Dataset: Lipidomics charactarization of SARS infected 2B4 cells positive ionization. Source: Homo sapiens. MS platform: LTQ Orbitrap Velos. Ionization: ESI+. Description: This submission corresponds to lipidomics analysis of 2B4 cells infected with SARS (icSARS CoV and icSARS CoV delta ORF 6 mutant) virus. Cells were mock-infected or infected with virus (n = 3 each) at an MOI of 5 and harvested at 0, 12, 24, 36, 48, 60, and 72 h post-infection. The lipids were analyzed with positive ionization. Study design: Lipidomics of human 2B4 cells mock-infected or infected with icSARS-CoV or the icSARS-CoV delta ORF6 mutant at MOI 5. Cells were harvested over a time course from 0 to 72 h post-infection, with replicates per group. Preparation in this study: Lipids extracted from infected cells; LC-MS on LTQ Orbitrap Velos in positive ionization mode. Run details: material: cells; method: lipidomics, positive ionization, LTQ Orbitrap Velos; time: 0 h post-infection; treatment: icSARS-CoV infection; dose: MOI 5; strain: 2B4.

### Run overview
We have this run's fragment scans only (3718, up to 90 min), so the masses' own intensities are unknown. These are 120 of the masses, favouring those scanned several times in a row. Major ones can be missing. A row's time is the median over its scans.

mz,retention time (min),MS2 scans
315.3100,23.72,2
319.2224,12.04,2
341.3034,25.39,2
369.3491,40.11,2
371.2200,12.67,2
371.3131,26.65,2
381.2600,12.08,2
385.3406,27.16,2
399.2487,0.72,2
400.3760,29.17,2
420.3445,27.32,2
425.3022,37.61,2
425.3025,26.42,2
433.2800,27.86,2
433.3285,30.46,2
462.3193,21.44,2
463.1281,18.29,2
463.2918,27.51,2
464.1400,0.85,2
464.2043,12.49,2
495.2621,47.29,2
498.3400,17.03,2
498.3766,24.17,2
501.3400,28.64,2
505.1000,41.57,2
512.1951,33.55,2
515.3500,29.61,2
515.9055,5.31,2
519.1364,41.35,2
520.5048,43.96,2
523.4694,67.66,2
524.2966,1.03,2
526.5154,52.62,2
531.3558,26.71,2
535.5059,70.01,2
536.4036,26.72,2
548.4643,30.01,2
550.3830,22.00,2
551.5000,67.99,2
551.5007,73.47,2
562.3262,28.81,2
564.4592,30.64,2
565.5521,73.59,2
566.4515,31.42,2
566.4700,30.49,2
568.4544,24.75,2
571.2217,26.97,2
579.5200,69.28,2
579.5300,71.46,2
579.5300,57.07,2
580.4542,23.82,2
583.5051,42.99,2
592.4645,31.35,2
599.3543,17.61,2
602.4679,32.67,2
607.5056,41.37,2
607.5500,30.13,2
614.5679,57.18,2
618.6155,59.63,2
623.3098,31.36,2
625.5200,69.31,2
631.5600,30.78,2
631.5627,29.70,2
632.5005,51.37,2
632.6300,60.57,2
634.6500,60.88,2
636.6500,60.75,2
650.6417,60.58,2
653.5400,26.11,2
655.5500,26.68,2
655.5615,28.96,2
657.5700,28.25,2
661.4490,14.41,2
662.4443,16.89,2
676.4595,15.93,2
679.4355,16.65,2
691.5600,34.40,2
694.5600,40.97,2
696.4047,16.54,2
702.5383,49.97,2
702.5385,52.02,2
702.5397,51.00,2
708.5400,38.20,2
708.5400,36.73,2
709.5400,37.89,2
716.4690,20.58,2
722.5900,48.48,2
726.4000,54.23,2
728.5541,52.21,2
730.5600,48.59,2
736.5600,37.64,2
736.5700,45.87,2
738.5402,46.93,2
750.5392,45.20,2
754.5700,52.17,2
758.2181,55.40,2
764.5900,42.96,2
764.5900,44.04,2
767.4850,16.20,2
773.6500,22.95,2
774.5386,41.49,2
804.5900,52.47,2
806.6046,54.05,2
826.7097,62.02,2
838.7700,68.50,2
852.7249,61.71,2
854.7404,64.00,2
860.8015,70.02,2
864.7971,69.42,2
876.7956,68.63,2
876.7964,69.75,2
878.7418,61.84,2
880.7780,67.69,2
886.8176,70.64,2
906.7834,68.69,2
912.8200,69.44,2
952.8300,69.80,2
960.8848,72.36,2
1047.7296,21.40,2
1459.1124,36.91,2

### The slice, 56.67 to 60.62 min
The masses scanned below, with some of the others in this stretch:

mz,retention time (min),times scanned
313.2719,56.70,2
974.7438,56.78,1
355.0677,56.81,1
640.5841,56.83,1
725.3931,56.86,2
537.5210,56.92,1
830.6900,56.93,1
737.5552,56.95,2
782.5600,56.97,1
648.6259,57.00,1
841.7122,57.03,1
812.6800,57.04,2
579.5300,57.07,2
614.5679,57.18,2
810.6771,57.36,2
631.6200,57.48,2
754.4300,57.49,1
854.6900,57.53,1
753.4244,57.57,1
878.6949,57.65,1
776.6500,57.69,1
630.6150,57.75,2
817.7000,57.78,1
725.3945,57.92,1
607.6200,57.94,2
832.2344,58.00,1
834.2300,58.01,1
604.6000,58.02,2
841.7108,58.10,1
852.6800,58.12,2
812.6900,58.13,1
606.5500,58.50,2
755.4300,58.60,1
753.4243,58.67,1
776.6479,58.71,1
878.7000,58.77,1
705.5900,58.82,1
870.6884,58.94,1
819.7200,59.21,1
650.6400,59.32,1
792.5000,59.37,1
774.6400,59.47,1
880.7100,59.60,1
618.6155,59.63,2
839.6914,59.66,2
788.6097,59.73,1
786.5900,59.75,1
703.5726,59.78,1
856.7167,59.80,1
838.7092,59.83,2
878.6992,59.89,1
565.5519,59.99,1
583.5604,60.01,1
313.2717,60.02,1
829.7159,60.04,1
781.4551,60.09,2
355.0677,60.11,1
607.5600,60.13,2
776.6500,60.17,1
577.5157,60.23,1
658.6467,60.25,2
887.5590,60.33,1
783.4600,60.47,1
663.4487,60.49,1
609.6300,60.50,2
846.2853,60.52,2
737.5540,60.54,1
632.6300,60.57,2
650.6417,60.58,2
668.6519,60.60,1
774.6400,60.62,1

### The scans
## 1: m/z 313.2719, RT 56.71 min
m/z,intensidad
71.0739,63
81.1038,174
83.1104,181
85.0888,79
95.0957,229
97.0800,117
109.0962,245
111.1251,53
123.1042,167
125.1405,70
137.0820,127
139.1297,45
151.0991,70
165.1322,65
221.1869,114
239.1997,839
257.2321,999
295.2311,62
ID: Ion formula probably C19H37O3+. Much of the strong signal is not assigned to this ion.

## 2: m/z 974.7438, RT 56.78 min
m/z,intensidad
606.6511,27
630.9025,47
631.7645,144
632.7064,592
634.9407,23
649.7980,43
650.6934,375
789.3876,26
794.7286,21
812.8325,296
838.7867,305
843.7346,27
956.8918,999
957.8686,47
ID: Ion formula probably C54H104NO13+. This scan alone may not settle the call.

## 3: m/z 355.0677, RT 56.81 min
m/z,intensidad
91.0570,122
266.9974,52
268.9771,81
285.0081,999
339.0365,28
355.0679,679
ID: Likely siloxane background ion. Confidence 0.95.

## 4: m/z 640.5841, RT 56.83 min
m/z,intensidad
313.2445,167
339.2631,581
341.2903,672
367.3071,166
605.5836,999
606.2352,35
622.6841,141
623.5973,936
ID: Likely inorganic or metal-containing ion. Confidence 0.80.

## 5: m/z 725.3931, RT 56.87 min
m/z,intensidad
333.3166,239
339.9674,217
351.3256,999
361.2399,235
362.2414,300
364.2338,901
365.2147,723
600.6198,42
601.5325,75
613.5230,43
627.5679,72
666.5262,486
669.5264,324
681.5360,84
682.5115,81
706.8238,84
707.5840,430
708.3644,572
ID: Ranked ion formulas (unconfirmed): C35H57N4O12+, score 0.23. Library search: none.

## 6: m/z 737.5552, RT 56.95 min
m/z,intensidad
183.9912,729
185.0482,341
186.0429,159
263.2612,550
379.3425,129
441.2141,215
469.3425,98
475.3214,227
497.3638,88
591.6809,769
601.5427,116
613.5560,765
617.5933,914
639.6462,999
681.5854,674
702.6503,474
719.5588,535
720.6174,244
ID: Ion formula probably C42H78N2O6P+. This scan alone may not settle the call.

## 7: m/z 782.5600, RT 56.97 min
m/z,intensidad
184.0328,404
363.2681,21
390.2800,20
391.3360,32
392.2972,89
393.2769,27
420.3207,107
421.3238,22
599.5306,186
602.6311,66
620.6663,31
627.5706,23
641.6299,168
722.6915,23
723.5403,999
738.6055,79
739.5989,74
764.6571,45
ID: Ion formula probably C42H82NNaO8P+. This scan alone may not settle the call. Much of the strong signal is not assigned to this ion.

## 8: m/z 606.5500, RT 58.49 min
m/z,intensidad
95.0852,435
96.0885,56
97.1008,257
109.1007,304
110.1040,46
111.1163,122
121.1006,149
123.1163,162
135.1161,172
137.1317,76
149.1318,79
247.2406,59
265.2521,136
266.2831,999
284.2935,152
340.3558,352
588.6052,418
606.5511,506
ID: By mass alone: 149.1318 C11H17+, 137.1317 C10H17+, 135.1161 C10H15+, 123.1163 C9H15+, 121.1006 C9H13+, 111.1163 C8H15+, 109.1007 C8H13+, 97.1008 C7H13+, 95.0852 C7H11+. Formula: undetermined. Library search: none.

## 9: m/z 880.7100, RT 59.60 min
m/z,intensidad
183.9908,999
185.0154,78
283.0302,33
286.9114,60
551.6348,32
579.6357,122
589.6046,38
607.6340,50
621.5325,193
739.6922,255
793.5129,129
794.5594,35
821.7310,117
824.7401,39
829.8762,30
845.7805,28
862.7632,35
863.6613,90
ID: Ion formula probably C52H99NO7P+. Confidence 0.57. Likely class: Glycerophospholipids.
Peak formulas, by exact mass: 183.9908 = C7H5O4P+• | 607.6340 = C41H83O2+ | 621.5325 = C39H74O3P+ | 739.6922 = C50H91O3+

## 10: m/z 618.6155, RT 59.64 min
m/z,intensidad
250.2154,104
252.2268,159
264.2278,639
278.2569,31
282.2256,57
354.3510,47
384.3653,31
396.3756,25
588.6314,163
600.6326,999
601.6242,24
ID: Composition C41H80NO2+; not identified further. This scan alone may not settle the call. Much of the strong signal is not assigned to this ion.

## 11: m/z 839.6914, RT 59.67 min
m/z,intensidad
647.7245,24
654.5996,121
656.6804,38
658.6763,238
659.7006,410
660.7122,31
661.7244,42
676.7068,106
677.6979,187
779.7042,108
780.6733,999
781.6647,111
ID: Ion formula probably C47H97N2NaO6P+. Confidence 0.78. Likely class: Sphingolipids. This scan alone may not settle the call.
Peak formulas, by exact mass: 659.7006 = C46H91O+

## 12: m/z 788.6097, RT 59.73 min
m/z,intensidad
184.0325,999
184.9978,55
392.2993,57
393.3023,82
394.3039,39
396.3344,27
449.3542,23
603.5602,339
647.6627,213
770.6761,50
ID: Ion formula probably C44H87NO8P+. This scan alone may not settle the call.

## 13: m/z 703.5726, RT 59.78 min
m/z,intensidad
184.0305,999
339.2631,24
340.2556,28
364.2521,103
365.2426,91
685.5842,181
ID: Ranked ion formulas (unconfirmed): C39H80N2O6P+, score 0.09. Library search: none.

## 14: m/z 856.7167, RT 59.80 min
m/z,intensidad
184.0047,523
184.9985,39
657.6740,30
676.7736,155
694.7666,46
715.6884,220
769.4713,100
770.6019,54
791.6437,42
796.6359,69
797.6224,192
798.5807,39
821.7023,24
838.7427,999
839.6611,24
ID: Ion formula probably C50H98NO9+. This scan alone may not settle the call. Much of the strong signal is not assigned to this ion.

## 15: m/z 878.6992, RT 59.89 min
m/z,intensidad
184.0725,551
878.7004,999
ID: Ion C52H97NO7P+, likely [M+H]+ of C52H96NO7P; structure open. This scan alone may not settle the call. Confidence 0.73.
Peak formulas, by exact mass: 184.0725 = C5H15NO4P+ | 878.7004 = precursor

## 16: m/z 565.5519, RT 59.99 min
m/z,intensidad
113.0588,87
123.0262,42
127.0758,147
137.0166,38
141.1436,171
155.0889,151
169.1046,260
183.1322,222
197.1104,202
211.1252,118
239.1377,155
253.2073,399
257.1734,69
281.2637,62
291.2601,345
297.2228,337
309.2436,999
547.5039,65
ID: Ion formula probably C37H73O3+. This ion alone may not settle the call. Much of the strong signal is not assigned to this ion.

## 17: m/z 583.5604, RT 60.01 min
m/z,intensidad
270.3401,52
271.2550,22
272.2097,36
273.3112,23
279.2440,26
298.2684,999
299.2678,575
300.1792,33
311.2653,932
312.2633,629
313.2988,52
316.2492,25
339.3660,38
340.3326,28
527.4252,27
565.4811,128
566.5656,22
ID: Ion formula probably C37H75O4+. This scan alone may not settle the call.

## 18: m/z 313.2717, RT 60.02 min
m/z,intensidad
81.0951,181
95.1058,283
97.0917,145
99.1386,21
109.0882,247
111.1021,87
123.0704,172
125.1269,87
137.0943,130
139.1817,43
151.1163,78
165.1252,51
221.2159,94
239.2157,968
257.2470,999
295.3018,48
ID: Ion formula probably C19H37O3+. Much of the strong signal is not assigned to this ion.

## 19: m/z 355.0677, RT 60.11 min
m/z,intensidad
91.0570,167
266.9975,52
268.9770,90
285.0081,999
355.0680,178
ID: Likely siloxane background ion. Confidence 0.95.

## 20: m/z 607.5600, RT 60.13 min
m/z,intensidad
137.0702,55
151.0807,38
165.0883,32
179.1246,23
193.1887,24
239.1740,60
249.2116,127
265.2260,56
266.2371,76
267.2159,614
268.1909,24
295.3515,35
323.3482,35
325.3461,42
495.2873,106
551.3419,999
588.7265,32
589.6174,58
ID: Ion formula probably C39H75O4+. This scan alone may not settle the call.

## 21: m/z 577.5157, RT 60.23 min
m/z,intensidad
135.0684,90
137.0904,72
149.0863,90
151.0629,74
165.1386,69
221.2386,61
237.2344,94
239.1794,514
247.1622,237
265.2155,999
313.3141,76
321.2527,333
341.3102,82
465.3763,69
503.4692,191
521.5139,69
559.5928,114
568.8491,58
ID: Ion formula probably C37H69O4+. Confidence 0.56.
Peak formulas, by exact mass: 239.1794 = C18H23+ | 265.2155 = C17H29O2+

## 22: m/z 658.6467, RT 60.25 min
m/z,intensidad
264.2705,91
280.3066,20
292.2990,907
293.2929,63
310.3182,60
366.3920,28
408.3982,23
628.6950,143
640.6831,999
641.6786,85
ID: Ion formula probably C44H84NO2+. This scan alone may not settle the call. Much of the strong signal is not assigned to this ion.

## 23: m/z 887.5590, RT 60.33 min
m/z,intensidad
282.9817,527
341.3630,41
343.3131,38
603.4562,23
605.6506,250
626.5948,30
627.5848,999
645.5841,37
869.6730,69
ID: Likely the lipid PI 38:4 (C47H83O13P, [M+H]+). This scan alone may not settle the call. Confidence 0.71.
Peak formulas, by exact mass: 627.5848 = C46H75+

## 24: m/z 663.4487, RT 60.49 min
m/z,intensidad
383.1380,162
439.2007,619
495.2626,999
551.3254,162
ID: Likely Tris(2,4-di-tert-butylphenyl)phosphate, CC(C)(C)c1ccc(OP(=O)(Oc2ccc(C(C)(C)C)cc2C(C)(C)C)Oc2ccc(C(C)(C)C)cc2C(C)(C)C)c(C(C)(C)C)c1 or a close isomer (C42H63O4P, [M+H]+). Confidence 0.83. Likely class: Organic phosphoric acids and derivatives.
Ranked candidates for C42H63O4P [M+H]+: Tris(2,4-di-tert-butylphenyl)phosphate, CC(C)(C)c1ccc(OP(=O)(Oc2ccc(C(C)(C)C)cc2C(C)(C)C)Oc2ccc(C(C)(C)C)cc2C(C)(C)C)c(C(C)(C)C)c1, p=43% | tris(3,5-ditert-butylphenyl) phosphate, CC(C)(C)c1cc(OP(=O)(Oc2cc(C(C)(C)C)cc(C(C)(C)C)c2)Oc2cc(C(C)(C)C)cc(C(C)(C)C)c2)cc(C(C)(C)C)c1, p=3% | something else, p=54%
Peak formulas, by exact mass: 383.1380 = C22H24O4P+ | 439.2007 = C26H32O4P+ | 495.2626 = C30H40O4P+ | 551.3254 = C34H48O4P+

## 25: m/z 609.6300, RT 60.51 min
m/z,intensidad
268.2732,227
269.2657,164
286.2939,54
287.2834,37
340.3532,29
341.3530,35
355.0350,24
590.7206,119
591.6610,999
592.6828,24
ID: Likely inorganic or metal-containing ion. This scan alone may not settle the call. Confidence 0.78.

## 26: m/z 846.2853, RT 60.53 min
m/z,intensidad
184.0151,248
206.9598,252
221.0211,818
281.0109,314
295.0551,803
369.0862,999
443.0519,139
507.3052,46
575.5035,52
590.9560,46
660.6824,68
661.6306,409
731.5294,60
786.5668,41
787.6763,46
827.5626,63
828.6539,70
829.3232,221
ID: Likely siloxane background ion. This scan alone may not settle the call. Confidence 0.93.

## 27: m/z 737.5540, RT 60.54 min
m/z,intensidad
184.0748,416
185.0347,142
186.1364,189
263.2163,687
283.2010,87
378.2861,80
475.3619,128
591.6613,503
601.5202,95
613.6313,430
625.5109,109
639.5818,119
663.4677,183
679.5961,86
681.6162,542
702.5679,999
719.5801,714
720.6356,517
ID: Ion formula probably C42H78N2O6P+. This scan alone may not settle the call. Much of the strong signal is not assigned to this ion.

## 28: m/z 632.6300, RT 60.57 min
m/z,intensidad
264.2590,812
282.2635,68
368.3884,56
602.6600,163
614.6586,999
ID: Composition C42H82NO2+; not identified further. This scan alone may not settle the call. Much of the strong signal is not assigned to this ion.

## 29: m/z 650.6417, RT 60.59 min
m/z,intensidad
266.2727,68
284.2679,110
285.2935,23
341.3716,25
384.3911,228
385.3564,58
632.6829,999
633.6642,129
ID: Ion formula probably C42H84NO3+. This scan alone may not settle the call.

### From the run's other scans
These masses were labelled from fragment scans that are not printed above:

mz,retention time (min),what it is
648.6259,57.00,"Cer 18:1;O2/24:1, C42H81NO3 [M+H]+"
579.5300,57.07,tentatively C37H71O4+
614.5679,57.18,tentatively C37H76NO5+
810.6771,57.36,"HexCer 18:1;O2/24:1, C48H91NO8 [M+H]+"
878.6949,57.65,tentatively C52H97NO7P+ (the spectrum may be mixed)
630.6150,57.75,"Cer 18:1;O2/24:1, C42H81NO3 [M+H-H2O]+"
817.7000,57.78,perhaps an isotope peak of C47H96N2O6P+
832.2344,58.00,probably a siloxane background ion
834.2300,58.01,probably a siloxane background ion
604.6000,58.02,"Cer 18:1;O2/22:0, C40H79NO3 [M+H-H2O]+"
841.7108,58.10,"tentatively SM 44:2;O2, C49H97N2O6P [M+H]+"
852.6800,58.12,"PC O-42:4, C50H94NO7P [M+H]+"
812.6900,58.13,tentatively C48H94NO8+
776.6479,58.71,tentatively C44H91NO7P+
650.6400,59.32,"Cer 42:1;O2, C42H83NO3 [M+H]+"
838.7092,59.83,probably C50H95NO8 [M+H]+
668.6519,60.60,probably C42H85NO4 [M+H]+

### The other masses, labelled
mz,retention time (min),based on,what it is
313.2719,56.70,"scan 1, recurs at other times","tentatively C19H37O3+ (the spectrum may be mixed) (perhaps background, or a peak's tail)"
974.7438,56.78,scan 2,tentatively C54H104NO13+
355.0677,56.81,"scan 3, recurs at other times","probably a siloxane background ion (perhaps background, or a peak's tail)"
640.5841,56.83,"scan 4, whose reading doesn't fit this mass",no label
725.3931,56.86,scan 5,no label
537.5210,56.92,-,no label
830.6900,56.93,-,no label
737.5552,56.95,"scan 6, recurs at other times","tentatively C42H78N2O6P+ (perhaps background, or a peak's tail)"
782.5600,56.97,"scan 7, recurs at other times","tentatively C42H82NNaO8P+ (the spectrum may be mixed) (perhaps background, or a peak's tail)"
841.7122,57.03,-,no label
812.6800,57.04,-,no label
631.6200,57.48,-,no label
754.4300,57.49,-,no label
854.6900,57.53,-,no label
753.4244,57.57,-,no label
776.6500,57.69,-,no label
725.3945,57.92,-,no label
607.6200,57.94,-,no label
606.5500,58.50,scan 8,no label
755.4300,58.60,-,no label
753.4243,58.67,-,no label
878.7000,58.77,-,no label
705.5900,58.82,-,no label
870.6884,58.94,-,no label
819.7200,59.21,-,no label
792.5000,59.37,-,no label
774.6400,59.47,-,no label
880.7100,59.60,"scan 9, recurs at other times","tentatively C52H99NO7P+ (perhaps background, or a peak's tail)"
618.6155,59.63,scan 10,probably C41H80NO2+ (the spectrum may be mixed)
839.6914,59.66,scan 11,tentatively C47H97N2NaO6P+
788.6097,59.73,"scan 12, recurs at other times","tentatively C44H87NO8P+ (perhaps background, or a peak's tail)"
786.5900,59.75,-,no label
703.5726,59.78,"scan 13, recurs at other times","no label (perhaps background, or a peak's tail)"
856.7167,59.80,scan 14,tentatively C50H98NO9+ (the spectrum may be mixed)
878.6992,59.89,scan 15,probably C52H96NO7P [M+H]+
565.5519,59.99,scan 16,tentatively C37H73O3+ (the spectrum may be mixed)
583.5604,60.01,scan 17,tentatively C37H75O4+
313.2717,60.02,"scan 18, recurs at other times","tentatively C19H37O3+ (the spectrum may be mixed) (perhaps background, or a peak's tail)"
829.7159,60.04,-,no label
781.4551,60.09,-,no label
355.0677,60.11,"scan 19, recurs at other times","probably a siloxane background ion (perhaps background, or a peak's tail)"
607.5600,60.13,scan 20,tentatively C39H75O4+
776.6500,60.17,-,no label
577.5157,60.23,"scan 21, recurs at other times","tentatively C37H69O4+ (perhaps background, or a peak's tail)"
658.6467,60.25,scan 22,tentatively C44H84NO2+ (the spectrum may be mixed)
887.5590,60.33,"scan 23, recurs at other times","likely PI 38:4, C47H83O13P [M+H]+ (perhaps background, or a peak's tail)"
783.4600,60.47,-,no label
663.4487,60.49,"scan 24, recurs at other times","likely Tris(2,4-di-tert-butylphenyl)phosphate or an isomer, C42H63O4P [M+H]+, usually a lab contaminant (perhaps background, or a peak's tail)"
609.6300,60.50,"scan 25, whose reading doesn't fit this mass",no label
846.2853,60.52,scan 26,probably a siloxane background ion
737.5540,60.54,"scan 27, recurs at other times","tentatively C42H78N2O6P+ (the spectrum may be mixed) (perhaps background, or a peak's tail)"
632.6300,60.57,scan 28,probably C42H82NO2+ (the spectrum may be mixed)
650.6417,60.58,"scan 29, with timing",probably [M+H-H2O]+ of the molecule that gives 668.6519 (C42H85NO4)
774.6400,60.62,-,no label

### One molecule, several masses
- At 60.60 min, 2 masses probably come from one molecule, C42H85NO4: 668.6519 [M+H]+ and 650.6417 [M+H-H2O]+.